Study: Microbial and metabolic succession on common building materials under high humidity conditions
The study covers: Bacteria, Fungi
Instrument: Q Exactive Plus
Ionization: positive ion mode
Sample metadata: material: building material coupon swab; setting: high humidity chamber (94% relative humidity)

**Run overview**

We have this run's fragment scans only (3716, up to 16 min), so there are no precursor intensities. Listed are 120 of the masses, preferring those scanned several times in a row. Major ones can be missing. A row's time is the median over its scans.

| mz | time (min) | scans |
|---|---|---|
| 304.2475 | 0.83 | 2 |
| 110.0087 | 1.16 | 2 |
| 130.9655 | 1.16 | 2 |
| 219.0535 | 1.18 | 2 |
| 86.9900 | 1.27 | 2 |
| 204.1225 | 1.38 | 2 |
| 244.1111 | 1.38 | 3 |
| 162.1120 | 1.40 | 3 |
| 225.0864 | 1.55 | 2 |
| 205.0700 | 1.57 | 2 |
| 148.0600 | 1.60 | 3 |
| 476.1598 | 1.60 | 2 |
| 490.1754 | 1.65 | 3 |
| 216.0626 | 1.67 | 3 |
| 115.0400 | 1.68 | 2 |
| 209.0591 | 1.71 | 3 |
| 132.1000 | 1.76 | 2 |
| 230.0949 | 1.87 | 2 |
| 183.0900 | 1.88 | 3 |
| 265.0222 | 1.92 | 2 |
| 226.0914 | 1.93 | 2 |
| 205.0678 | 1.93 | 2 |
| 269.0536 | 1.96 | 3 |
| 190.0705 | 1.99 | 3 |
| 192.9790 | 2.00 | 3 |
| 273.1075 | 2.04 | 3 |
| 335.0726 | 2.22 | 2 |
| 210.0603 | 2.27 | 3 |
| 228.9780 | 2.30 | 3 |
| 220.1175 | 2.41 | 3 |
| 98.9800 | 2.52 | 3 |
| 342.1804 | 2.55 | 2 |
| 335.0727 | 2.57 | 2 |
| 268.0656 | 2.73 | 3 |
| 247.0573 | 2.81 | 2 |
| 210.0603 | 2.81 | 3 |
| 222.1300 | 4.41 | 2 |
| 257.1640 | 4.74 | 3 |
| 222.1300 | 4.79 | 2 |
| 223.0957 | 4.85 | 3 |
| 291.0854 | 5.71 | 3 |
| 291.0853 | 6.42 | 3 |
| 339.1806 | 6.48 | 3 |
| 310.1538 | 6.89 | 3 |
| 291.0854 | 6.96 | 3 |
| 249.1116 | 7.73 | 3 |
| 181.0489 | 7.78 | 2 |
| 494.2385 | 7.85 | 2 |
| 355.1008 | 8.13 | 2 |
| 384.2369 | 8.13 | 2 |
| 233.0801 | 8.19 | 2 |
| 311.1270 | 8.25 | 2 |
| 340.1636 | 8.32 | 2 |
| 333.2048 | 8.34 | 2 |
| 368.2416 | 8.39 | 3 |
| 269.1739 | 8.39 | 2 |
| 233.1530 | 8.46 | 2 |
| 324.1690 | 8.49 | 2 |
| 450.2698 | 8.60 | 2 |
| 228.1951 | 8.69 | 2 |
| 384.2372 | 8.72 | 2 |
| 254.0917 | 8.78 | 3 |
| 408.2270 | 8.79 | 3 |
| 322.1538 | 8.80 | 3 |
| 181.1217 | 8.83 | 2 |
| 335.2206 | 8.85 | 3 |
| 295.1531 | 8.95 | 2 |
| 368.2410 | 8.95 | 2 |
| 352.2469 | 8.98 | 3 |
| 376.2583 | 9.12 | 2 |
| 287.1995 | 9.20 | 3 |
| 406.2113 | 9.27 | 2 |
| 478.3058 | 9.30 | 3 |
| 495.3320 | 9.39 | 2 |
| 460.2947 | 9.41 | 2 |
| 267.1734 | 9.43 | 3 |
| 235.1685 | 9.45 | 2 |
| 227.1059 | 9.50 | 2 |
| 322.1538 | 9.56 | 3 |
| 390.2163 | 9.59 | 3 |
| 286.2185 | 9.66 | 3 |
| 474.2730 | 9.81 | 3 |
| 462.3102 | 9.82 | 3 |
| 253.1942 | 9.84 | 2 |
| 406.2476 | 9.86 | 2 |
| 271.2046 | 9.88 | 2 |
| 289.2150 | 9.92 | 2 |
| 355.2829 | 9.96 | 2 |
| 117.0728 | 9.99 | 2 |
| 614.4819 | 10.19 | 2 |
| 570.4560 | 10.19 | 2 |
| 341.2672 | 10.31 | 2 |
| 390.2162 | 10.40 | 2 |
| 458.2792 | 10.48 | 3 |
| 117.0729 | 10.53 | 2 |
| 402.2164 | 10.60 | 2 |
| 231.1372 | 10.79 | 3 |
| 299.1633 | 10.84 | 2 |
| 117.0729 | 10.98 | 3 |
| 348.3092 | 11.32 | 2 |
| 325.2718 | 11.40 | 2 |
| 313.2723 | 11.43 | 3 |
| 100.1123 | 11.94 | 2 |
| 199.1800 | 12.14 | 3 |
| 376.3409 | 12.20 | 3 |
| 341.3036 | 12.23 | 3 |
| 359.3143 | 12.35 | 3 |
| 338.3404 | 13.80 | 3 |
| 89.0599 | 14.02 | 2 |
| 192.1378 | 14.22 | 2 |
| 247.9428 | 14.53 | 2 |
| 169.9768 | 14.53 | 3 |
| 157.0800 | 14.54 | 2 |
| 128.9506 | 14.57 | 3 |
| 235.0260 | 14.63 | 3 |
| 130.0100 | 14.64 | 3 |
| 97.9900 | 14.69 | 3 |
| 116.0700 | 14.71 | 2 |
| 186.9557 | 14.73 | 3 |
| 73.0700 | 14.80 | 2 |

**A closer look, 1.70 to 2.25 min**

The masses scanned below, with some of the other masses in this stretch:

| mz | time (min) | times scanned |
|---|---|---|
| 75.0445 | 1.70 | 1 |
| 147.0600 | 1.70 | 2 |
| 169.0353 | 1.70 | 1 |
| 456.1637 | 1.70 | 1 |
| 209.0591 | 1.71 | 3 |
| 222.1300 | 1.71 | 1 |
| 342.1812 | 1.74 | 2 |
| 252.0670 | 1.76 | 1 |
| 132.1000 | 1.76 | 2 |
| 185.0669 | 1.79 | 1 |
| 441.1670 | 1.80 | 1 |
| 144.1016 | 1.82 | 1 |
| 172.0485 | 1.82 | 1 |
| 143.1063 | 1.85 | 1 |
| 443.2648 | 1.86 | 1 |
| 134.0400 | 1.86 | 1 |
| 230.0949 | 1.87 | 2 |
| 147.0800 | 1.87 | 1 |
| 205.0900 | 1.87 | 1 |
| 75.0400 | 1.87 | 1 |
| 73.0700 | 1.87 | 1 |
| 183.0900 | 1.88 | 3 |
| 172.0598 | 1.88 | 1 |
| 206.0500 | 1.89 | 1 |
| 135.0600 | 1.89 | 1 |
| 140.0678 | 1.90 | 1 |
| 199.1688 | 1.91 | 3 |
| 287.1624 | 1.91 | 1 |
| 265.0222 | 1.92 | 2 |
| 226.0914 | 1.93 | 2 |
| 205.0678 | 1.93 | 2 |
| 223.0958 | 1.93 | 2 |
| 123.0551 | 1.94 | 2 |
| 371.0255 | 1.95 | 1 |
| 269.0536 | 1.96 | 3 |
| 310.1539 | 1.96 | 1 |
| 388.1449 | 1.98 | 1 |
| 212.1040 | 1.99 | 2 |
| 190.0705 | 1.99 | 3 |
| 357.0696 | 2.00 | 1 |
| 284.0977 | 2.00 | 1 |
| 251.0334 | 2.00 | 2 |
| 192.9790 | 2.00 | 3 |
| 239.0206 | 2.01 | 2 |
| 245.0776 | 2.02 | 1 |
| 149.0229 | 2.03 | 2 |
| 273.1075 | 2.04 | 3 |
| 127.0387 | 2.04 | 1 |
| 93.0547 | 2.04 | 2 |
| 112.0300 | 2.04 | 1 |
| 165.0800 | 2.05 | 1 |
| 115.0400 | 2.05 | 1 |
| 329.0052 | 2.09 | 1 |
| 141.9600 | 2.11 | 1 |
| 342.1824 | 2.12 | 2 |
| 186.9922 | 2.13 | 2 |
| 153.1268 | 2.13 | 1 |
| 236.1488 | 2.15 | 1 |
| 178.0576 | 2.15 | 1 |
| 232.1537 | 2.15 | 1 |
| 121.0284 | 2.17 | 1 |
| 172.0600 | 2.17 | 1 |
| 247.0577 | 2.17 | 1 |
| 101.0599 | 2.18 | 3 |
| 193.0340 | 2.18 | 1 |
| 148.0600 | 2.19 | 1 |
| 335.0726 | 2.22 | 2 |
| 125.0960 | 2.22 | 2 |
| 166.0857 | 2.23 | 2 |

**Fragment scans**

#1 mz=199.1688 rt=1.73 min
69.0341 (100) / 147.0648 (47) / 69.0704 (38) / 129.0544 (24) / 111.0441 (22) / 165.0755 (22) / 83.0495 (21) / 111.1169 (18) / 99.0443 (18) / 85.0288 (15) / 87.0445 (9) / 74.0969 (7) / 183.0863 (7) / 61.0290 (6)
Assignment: The ion is C12H23O2+.
Peaks: 61.0290 C2H5O2+; 69.0341 C4H5O+; 69.0704 C5H9+; 83.0495 C5H7O+; 85.0288 C4H5O2+; 87.0445 C4H7O2+; 99.0443 C5H7O2+; 111.1169 C8H15+ (loss of C4H8O2)

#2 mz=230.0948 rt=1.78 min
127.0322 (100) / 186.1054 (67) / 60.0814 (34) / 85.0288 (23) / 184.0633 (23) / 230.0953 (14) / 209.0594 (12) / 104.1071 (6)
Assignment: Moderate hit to Ergothioneine, C[N+](C)(C)C(Cc1cnc([S-])[nH]1)C(=O)O; C9H15N3O2S as [M+H]+. The formula is firmer than the structure. (Organic acids and derivatives > Carboxylic acids and derivatives).
Peaks: 60.0814 C3H10N+; 127.0322 C5H7N2S+; 186.1054 C8H16N3S+ (loss of CO2); 230.0953 precursor

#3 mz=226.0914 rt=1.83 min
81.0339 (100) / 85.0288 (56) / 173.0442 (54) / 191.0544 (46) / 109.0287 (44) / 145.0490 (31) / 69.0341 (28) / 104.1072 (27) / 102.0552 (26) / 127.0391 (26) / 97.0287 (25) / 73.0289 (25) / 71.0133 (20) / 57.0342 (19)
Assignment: The ion is C7H16NO7+.
Peaks: 57.0342 C3H5O+; 69.0341 C4H5O+; 71.0133 C3H3O2+; 73.0289 C3H5O2+; 81.0339 C5H5O+; 85.0288 C4H5O2+; 97.0287 C5H5O2+; 109.0287 C6H5O2+; 127.0391 C6H7O3+; 145.0490 C6H9O4+; 173.0442 C7H9O5+ (loss of 2 H2O + NH3); 191.0544 C7H11O6+ (loss of H2O + NH3)

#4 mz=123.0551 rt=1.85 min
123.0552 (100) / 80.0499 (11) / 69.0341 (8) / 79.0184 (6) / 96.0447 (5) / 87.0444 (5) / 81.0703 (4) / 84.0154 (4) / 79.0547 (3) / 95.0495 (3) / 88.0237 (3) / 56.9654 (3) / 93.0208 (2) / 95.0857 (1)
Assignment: C6H7N2O+; most likely C6H6N2O as [M+H]+. No structure assigned.
Peaks: 69.0341 C4H5O+ (loss of C2H2N2); 79.0184 C5H3O+ (loss of CH4N2); 80.0499 C5H6N+ (loss of HNCO); 93.0208 C5H3NO+•; 96.0447 C5H6NO+ (loss of HCN); 123.0552 precursor
Chance of each structure for C6H6N2O [M+H]+: 0.39 Nicotinamide, NC(=O)c1cccnc1; 0.06 Isonicotinamide, NC(=O)c1ccncc1; 0.55 none of these

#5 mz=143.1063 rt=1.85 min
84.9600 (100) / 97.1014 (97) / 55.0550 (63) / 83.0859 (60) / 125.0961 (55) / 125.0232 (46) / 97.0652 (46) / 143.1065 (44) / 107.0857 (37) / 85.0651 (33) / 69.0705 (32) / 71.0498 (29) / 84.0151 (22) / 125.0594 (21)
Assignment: C8H15O2+; most likely C8H14O2 as [M+H]+. No structure assigned.
Peaks: 55.0550 C4H7+ (loss of C4H8O2); 69.0705 C5H9+ (loss of C3H6O2); 71.0498 C4H7O+ (loss of C4H8O); 83.0859 C6H11+ (loss of C2H4O2); 85.0651 C5H9O+ (loss of C3H6O); 97.0652 C6H9O+ (loss of C2H6O); 97.1014 C7H13+ (loss of CH2O2); 107.0857 C8H11+ (loss of 2 H2O); 125.0961 C8H13O+ (loss of H2O); 143.1065 precursor

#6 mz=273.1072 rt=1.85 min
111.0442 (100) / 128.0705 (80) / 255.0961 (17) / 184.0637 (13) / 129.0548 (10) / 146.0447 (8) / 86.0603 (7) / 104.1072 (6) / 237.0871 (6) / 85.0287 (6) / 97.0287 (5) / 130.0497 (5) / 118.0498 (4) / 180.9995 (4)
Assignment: C11H17N2O6+; most likely C11H16N2O6 as [M+H]+. No structure assigned. Class: Carboxylic acids and derivatives.
Peaks: 85.0287 C4H5O2+; 86.0603 C4H8NO+; 97.0287 C5H5O2+; 104.1072 C5H14NO+; 111.0442 C6H7O2+; 118.0498 C4H8NO3+; 128.0705 C6H10NO2+; 129.0548 C6H9O3+; 130.0497 C5H8NO3+; 146.0447 C5H8NO4+; 184.0637 C11H8N2O+•; 237.0871 C11H13N2O4+ (loss of 2 H2O); 255.0961 C11H15N2O5+ (loss of H2O)

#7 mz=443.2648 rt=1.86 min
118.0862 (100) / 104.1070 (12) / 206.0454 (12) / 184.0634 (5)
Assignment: Small ions: 118.0862 C5H12NO2+, 104.1070 C5H14NO+. Formula: undetermined. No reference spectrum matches.

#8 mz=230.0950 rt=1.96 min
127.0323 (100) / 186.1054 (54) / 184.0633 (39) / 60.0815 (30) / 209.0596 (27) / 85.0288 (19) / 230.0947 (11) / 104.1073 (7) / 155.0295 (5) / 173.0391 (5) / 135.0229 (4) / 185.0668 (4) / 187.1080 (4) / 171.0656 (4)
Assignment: The ion is C9H16N3O2S+. Class: Carboxylic acids and derivatives.
Peaks: 60.0815 C3H10N+; 85.0288 C4H5O2+; 104.1073 C5H14NO+; 127.0323 C5H7N2S+; 135.0229 C3H7N2O2S+ (loss of C6H9N); 186.1054 C8H16N3S+ (loss of CO2); 230.0947 precursor

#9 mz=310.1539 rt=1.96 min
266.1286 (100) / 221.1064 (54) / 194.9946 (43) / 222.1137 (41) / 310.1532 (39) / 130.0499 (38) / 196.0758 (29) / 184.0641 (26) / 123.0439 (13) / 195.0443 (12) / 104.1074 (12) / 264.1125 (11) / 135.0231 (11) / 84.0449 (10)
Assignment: Tentative composition C18H20N3O2+.
Peaks: 84.0449 C4H6NO+; 123.0439 C7H7O2+; 195.0443 C13H7O2+; 196.0758 C13H10NO+; 221.1064 C15H13N2+ (loss of C3H7NO2); 264.1125 C16H14N3O+ (loss of C2H6O); 266.1286 C16H16N3O+ (loss of C2H4O); 310.1532 precursor

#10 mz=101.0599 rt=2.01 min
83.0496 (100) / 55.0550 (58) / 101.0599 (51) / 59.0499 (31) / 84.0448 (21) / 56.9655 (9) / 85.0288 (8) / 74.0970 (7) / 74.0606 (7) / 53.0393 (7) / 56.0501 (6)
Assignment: C5H9O2+; most likely C5H8O2 as [M+H]+. No structure assigned.
Peaks: 53.0393 C4H5+ (loss of CH4O2); 55.0550 C4H7+ (loss of CH2O2); 59.0499 C3H7O+ (loss of C2H2O); 83.0496 C5H7O+ (loss of H2O); 85.0288 C4H5O2+ (loss of CH4); 101.0599 precursor
Chance of each structure for C5H8O2 [M+H]+: 0.35 Acetylacetone, CC(=O)CC(C)=O; 0.10 4-Oxopentanal, CC(=O)CCC=O; 0.09 Glutaraldehyde, O=CCCCC=O; 0.46 none of these

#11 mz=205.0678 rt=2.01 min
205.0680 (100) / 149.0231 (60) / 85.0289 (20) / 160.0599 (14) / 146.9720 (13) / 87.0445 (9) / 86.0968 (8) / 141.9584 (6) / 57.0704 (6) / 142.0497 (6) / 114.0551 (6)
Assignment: Formula: undetermined. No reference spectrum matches.

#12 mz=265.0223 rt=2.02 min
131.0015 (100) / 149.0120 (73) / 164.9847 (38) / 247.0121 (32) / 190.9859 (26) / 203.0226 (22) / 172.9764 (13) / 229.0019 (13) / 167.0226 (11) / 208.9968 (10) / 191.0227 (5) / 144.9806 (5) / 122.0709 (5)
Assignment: Likely metal adduct ion.

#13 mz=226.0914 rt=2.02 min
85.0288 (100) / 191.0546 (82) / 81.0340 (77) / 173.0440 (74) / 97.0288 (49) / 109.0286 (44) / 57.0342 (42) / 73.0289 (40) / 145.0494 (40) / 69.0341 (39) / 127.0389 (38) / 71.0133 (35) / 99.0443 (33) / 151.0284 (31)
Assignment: C7H16NO7+; most likely C7H12O7 as [M+NH4]+. No structure assigned.
Peaks: 57.0342 C3H5O+; 69.0341 C4H5O+; 71.0133 C3H3O2+; 73.0289 C3H5O2+; 81.0340 C5H5O+; 85.0288 C4H5O2+; 97.0288 C5H5O2+; 99.0443 C5H7O2+; 109.0286 C6H5O2+; 127.0389 C6H7O3+; 145.0494 C6H9O4+; 173.0440 C7H9O5+ (loss of 2 H2O + NH3); 191.0546 C7H11O6+ (loss of H2O + NH3)
Chance of each structure for C7H12O7 [M+NH4]+: 0.13 [(2R,3R,4S,5R)-2,3,4,5-tetrahydroxy-6-oxohexyl] formate, O=COCC(O)C(O)C(O)C(O)C=O; 0.87 none of these

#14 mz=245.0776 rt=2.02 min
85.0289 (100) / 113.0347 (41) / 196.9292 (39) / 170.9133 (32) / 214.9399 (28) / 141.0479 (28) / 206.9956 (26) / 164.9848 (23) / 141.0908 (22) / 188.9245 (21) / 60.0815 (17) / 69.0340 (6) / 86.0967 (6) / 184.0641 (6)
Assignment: The ion is C12H14NaO4+. This ion alone may not settle the call. Some main peaks are unassigned, so the spectrum may be mixed.

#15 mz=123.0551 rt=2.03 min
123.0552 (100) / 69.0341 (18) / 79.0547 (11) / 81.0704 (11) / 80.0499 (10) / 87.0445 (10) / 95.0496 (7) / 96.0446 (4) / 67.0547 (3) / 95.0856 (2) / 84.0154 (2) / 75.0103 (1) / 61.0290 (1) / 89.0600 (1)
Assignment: [M+H]+ of C6H6N2O, probably Nicotinamide, NC(=O)c1cccnc1.

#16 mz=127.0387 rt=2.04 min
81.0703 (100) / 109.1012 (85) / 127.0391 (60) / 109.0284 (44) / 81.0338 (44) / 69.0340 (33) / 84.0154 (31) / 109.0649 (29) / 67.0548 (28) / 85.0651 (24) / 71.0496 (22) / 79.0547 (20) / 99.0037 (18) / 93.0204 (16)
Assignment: Tentative composition C6H7O3+. Some main peaks are unassigned, so the spectrum may be mixed.

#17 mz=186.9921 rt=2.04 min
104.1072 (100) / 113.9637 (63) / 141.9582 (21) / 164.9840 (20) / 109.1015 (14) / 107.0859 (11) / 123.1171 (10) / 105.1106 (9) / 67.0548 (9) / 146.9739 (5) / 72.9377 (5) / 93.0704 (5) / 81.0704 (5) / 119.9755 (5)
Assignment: Likely iron adduct ion: FeC5H9NO3+.

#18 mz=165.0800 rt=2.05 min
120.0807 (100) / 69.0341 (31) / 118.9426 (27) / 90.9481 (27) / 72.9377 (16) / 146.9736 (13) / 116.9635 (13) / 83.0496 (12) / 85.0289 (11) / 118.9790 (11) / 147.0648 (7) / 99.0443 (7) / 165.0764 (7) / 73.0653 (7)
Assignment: Small ions: 120.0807 C8H10N+, 99.0443 C5H7O2+, 73.0653 C4H9O+. Commonly read as 120.0807 (phenylalanine immonium), though other structures fit. Formula: undetermined. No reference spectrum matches.

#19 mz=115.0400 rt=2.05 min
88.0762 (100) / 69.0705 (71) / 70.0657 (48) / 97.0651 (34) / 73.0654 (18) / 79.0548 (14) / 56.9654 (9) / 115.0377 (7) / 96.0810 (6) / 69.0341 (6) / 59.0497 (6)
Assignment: Small ions: 69.0341 C4H5O+, 59.0497 C3H7O+. Formula: undetermined. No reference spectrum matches.

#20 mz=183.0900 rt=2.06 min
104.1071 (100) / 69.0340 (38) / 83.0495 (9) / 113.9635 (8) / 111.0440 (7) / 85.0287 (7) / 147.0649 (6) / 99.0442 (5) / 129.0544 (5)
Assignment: Small ions: 111.0440 C6H7O2+, 104.1071 C5H14NO+. Commonly read as 104.1071 (choline), though other structures fit. Formula: undetermined. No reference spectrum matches.

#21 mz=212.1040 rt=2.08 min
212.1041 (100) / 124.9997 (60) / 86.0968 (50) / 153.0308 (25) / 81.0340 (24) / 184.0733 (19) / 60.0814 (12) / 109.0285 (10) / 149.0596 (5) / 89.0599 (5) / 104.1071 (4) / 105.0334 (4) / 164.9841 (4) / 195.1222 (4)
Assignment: Tentative composition C7H19NO4P+.
Peaks: 60.0814 C3H10N+; 81.0340 C5H5O+; 86.0968 C5H12N+; 104.1071 C5H14NO+; 105.0334 C7H5O+; 124.9997 C2H6O4P+ (loss of C5H13N); 153.0308 C4H10O4P+ (loss of C3H9N); 184.0733 C5H15NO4P+ (loss of C2H4); 212.1041 precursor

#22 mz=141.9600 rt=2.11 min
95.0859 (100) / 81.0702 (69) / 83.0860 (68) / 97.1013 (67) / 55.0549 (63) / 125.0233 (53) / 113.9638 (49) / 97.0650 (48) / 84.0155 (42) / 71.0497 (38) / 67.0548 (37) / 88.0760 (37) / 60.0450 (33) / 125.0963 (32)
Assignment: Formula: undetermined. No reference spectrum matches.

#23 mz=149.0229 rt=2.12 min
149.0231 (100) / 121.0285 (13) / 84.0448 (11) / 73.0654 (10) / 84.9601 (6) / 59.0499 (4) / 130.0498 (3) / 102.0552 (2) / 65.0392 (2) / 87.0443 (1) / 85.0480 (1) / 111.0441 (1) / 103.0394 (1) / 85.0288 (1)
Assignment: Tentative composition C8H5O3+.

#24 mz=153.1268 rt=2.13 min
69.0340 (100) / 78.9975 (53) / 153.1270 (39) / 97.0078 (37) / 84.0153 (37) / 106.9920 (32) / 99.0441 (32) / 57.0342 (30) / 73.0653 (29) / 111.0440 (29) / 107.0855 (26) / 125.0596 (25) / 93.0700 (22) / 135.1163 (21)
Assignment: Tentative composition C10H17O+.
Peaks: 57.0342 C3H5O+ (loss of C7H12); 69.0340 C4H5O+ (loss of C6H12); 73.0653 C4H9O+ (loss of C6H8); 93.0700 C7H9+ (loss of C3H8O); 107.0855 C8H11+ (loss of C2H6O); 135.1163 C10H15+ (loss of H2O); 153.1270 precursor
Chance of each structure for C10H16O [M+H]+: 0.04 Pinocarveol, C=C1C(O)CC2CC1C2(C)C; 0.04 Pulegone, CC(C)=C1CCC(C)CC1=O; 0.03 Myrtenol, CC1(C)C2CC=C(CO)C1C2; 0.03 Fenchone, CC12CCC(C1)C(C)(C)C2=O; 0.86 none of these

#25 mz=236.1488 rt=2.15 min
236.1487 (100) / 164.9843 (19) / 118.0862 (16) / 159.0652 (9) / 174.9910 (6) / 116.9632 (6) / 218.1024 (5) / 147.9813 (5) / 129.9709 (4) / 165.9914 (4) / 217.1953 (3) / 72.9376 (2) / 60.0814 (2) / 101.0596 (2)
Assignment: Tentative composition C10H22NO5+. A better scan would help confirm this.

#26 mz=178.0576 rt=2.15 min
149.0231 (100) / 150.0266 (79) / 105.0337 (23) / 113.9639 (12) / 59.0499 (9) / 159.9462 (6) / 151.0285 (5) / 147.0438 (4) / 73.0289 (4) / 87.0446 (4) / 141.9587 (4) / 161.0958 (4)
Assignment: [M+H-H2O]+ of C10H10O4; best candidate, uncertain: Monoethyl phthalate, CCOC(=O)c1ccccc1C(=O)O. What was isolated is the M+1 isotope of that ion.

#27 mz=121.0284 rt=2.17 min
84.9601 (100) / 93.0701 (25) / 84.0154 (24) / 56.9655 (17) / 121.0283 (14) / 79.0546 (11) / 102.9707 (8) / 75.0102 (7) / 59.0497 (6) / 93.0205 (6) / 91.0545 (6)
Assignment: Likely calcium adduct ion: CaCH9N2O2+.

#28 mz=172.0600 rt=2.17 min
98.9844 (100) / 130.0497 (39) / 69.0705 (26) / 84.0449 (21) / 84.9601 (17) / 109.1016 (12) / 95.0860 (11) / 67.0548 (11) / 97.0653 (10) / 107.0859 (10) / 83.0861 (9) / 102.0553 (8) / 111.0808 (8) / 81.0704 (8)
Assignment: The ion is C7H10NO4+. Some main peaks are unassigned, so the spectrum may be mixed.

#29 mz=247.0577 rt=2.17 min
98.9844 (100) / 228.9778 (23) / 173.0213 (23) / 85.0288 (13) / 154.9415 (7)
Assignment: [M+H]+ of C6H15O8P; best candidate, uncertain: glycero-3-phospho-(1'-glycerol), O=P(O)(OCC(O)CO)OCC(O)CO.
Peaks: 85.0288 C4H5O2+; 98.9844 H4O4P+; 173.0213 C3H10O6P+ (loss of C3H6O2)
Chance of each structure for C6H15O8P [M+H]+: 0.69 glycero-3-phospho-(1'-glycerol), O=P(O)(OCC(O)CO)OCC(O)CO; 0.04 O=P(O)(OCC(O)CO)OC(CO)CO; 0.27 none of these

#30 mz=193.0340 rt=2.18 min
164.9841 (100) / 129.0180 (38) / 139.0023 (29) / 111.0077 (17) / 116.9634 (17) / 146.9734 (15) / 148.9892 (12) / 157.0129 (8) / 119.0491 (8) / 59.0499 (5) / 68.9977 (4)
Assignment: The ion is C6H9O7+. Some main peaks are unassigned, so the spectrum may be mixed.

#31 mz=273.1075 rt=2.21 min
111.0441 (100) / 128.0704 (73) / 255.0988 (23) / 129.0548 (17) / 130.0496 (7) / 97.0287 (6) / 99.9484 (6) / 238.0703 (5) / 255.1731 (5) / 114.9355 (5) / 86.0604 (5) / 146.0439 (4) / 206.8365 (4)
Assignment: C11H17N2O6+; most likely C11H16N2O6 as [M+H]+. No structure assigned. Class: Carboxylic acids and derivatives.
Peaks: 86.0604 C4H8NO+; 97.0287 C5H5O2+; 111.0441 C6H7O2+; 128.0704 C6H10NO2+; 129.0548 C6H9O3+; 130.0496 C5H8NO3+; 146.0439 C5H8NO4+; 238.0703 C11H12NO5+ (loss of H2O + NH3); 255.0988 C11H15N2O5+ (loss of H2O)

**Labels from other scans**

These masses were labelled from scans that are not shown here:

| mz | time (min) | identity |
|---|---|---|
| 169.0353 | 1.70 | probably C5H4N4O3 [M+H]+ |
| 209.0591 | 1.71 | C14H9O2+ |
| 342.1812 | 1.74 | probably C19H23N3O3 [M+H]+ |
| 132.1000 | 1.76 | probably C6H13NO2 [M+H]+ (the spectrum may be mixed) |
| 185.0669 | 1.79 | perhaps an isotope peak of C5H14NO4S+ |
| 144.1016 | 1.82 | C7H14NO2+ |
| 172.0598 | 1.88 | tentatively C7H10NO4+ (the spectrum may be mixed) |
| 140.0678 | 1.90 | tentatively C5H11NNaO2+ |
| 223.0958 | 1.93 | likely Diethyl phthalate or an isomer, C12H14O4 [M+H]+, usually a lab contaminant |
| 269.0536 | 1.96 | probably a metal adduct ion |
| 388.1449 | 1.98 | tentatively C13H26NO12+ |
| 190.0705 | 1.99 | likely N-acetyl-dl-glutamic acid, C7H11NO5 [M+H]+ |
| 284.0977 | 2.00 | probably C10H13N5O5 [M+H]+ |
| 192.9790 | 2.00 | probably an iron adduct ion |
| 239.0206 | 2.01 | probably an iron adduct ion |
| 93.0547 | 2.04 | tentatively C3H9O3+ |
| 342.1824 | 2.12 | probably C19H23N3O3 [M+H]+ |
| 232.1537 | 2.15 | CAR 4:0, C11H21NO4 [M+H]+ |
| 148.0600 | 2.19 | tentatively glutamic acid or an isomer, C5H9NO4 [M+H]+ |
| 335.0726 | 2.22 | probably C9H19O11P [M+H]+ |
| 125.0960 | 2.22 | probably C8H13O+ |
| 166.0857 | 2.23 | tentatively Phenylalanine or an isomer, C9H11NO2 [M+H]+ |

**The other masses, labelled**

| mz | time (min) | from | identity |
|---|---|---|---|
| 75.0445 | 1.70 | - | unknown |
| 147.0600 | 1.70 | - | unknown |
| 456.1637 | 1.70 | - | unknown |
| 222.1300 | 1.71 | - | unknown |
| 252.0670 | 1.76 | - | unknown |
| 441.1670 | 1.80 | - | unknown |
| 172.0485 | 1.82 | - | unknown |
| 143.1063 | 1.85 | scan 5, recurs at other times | probably C8H14O2 [M+H]+ (perhaps background, or a peak's tail) |
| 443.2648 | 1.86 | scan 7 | unknown |
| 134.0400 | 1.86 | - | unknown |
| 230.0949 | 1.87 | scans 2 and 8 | tentatively Ergothioneine or an isomer, C9H15N3O2S [M+H]+ |
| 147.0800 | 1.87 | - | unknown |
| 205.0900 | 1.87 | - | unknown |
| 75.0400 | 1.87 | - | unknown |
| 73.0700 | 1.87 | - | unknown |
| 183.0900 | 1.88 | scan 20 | unknown |
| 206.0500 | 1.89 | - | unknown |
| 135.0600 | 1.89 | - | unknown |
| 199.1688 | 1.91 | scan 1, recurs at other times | C12H23O2+ (perhaps background, or a peak's tail) |
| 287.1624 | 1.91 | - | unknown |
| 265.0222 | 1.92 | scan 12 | probably a metal adduct ion |
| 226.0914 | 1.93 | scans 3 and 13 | probably C7H12O7 [M+NH4]+ |
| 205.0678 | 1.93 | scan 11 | unknown |
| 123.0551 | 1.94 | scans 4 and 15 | likely Nicotinamide, C6H6N2O [M+H]+ |
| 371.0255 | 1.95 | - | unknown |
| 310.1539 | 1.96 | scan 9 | tentatively C18H20N3O2+ |
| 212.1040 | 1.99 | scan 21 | tentatively C7H19NO4P+ |
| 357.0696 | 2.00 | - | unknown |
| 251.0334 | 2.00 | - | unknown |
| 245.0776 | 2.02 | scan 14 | probably C12H14NaO4+ (the spectrum may be mixed) |
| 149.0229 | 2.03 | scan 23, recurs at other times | tentatively C8H5O3+ (perhaps background, or a peak's tail) |
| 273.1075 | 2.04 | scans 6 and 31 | probably C11H16N2O6 [M+H]+ |
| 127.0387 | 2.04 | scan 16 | tentatively C6H7O3+ (the spectrum may be mixed) |
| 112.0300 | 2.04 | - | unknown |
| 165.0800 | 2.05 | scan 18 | unknown |
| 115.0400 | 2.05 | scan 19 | unknown |
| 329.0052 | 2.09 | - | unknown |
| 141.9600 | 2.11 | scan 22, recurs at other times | unknown (perhaps background, or a peak's tail) |
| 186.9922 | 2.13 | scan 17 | probably an iron adduct ion |
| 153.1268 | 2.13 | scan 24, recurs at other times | tentatively C10H17O+ (perhaps background, or a peak's tail) |
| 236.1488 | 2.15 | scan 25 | tentatively C10H22NO5+ |
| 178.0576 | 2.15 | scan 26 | perhaps an isotope peak of C10H9O3+ |
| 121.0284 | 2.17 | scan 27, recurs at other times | probably a calcium adduct ion (perhaps background, or a peak's tail) |
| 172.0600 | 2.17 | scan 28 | probably C7H10NO4+ (the spectrum may be mixed) |
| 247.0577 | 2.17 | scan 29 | tentatively glycero-3-phospho-(1'-glycerol), C6H15O8P [M+H]+ |
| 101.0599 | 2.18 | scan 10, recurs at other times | probably C5H8O2 [M+H]+ (perhaps background, or a peak's tail) |
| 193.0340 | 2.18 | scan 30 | probably C6H9O7+ (the spectrum may be mixed) |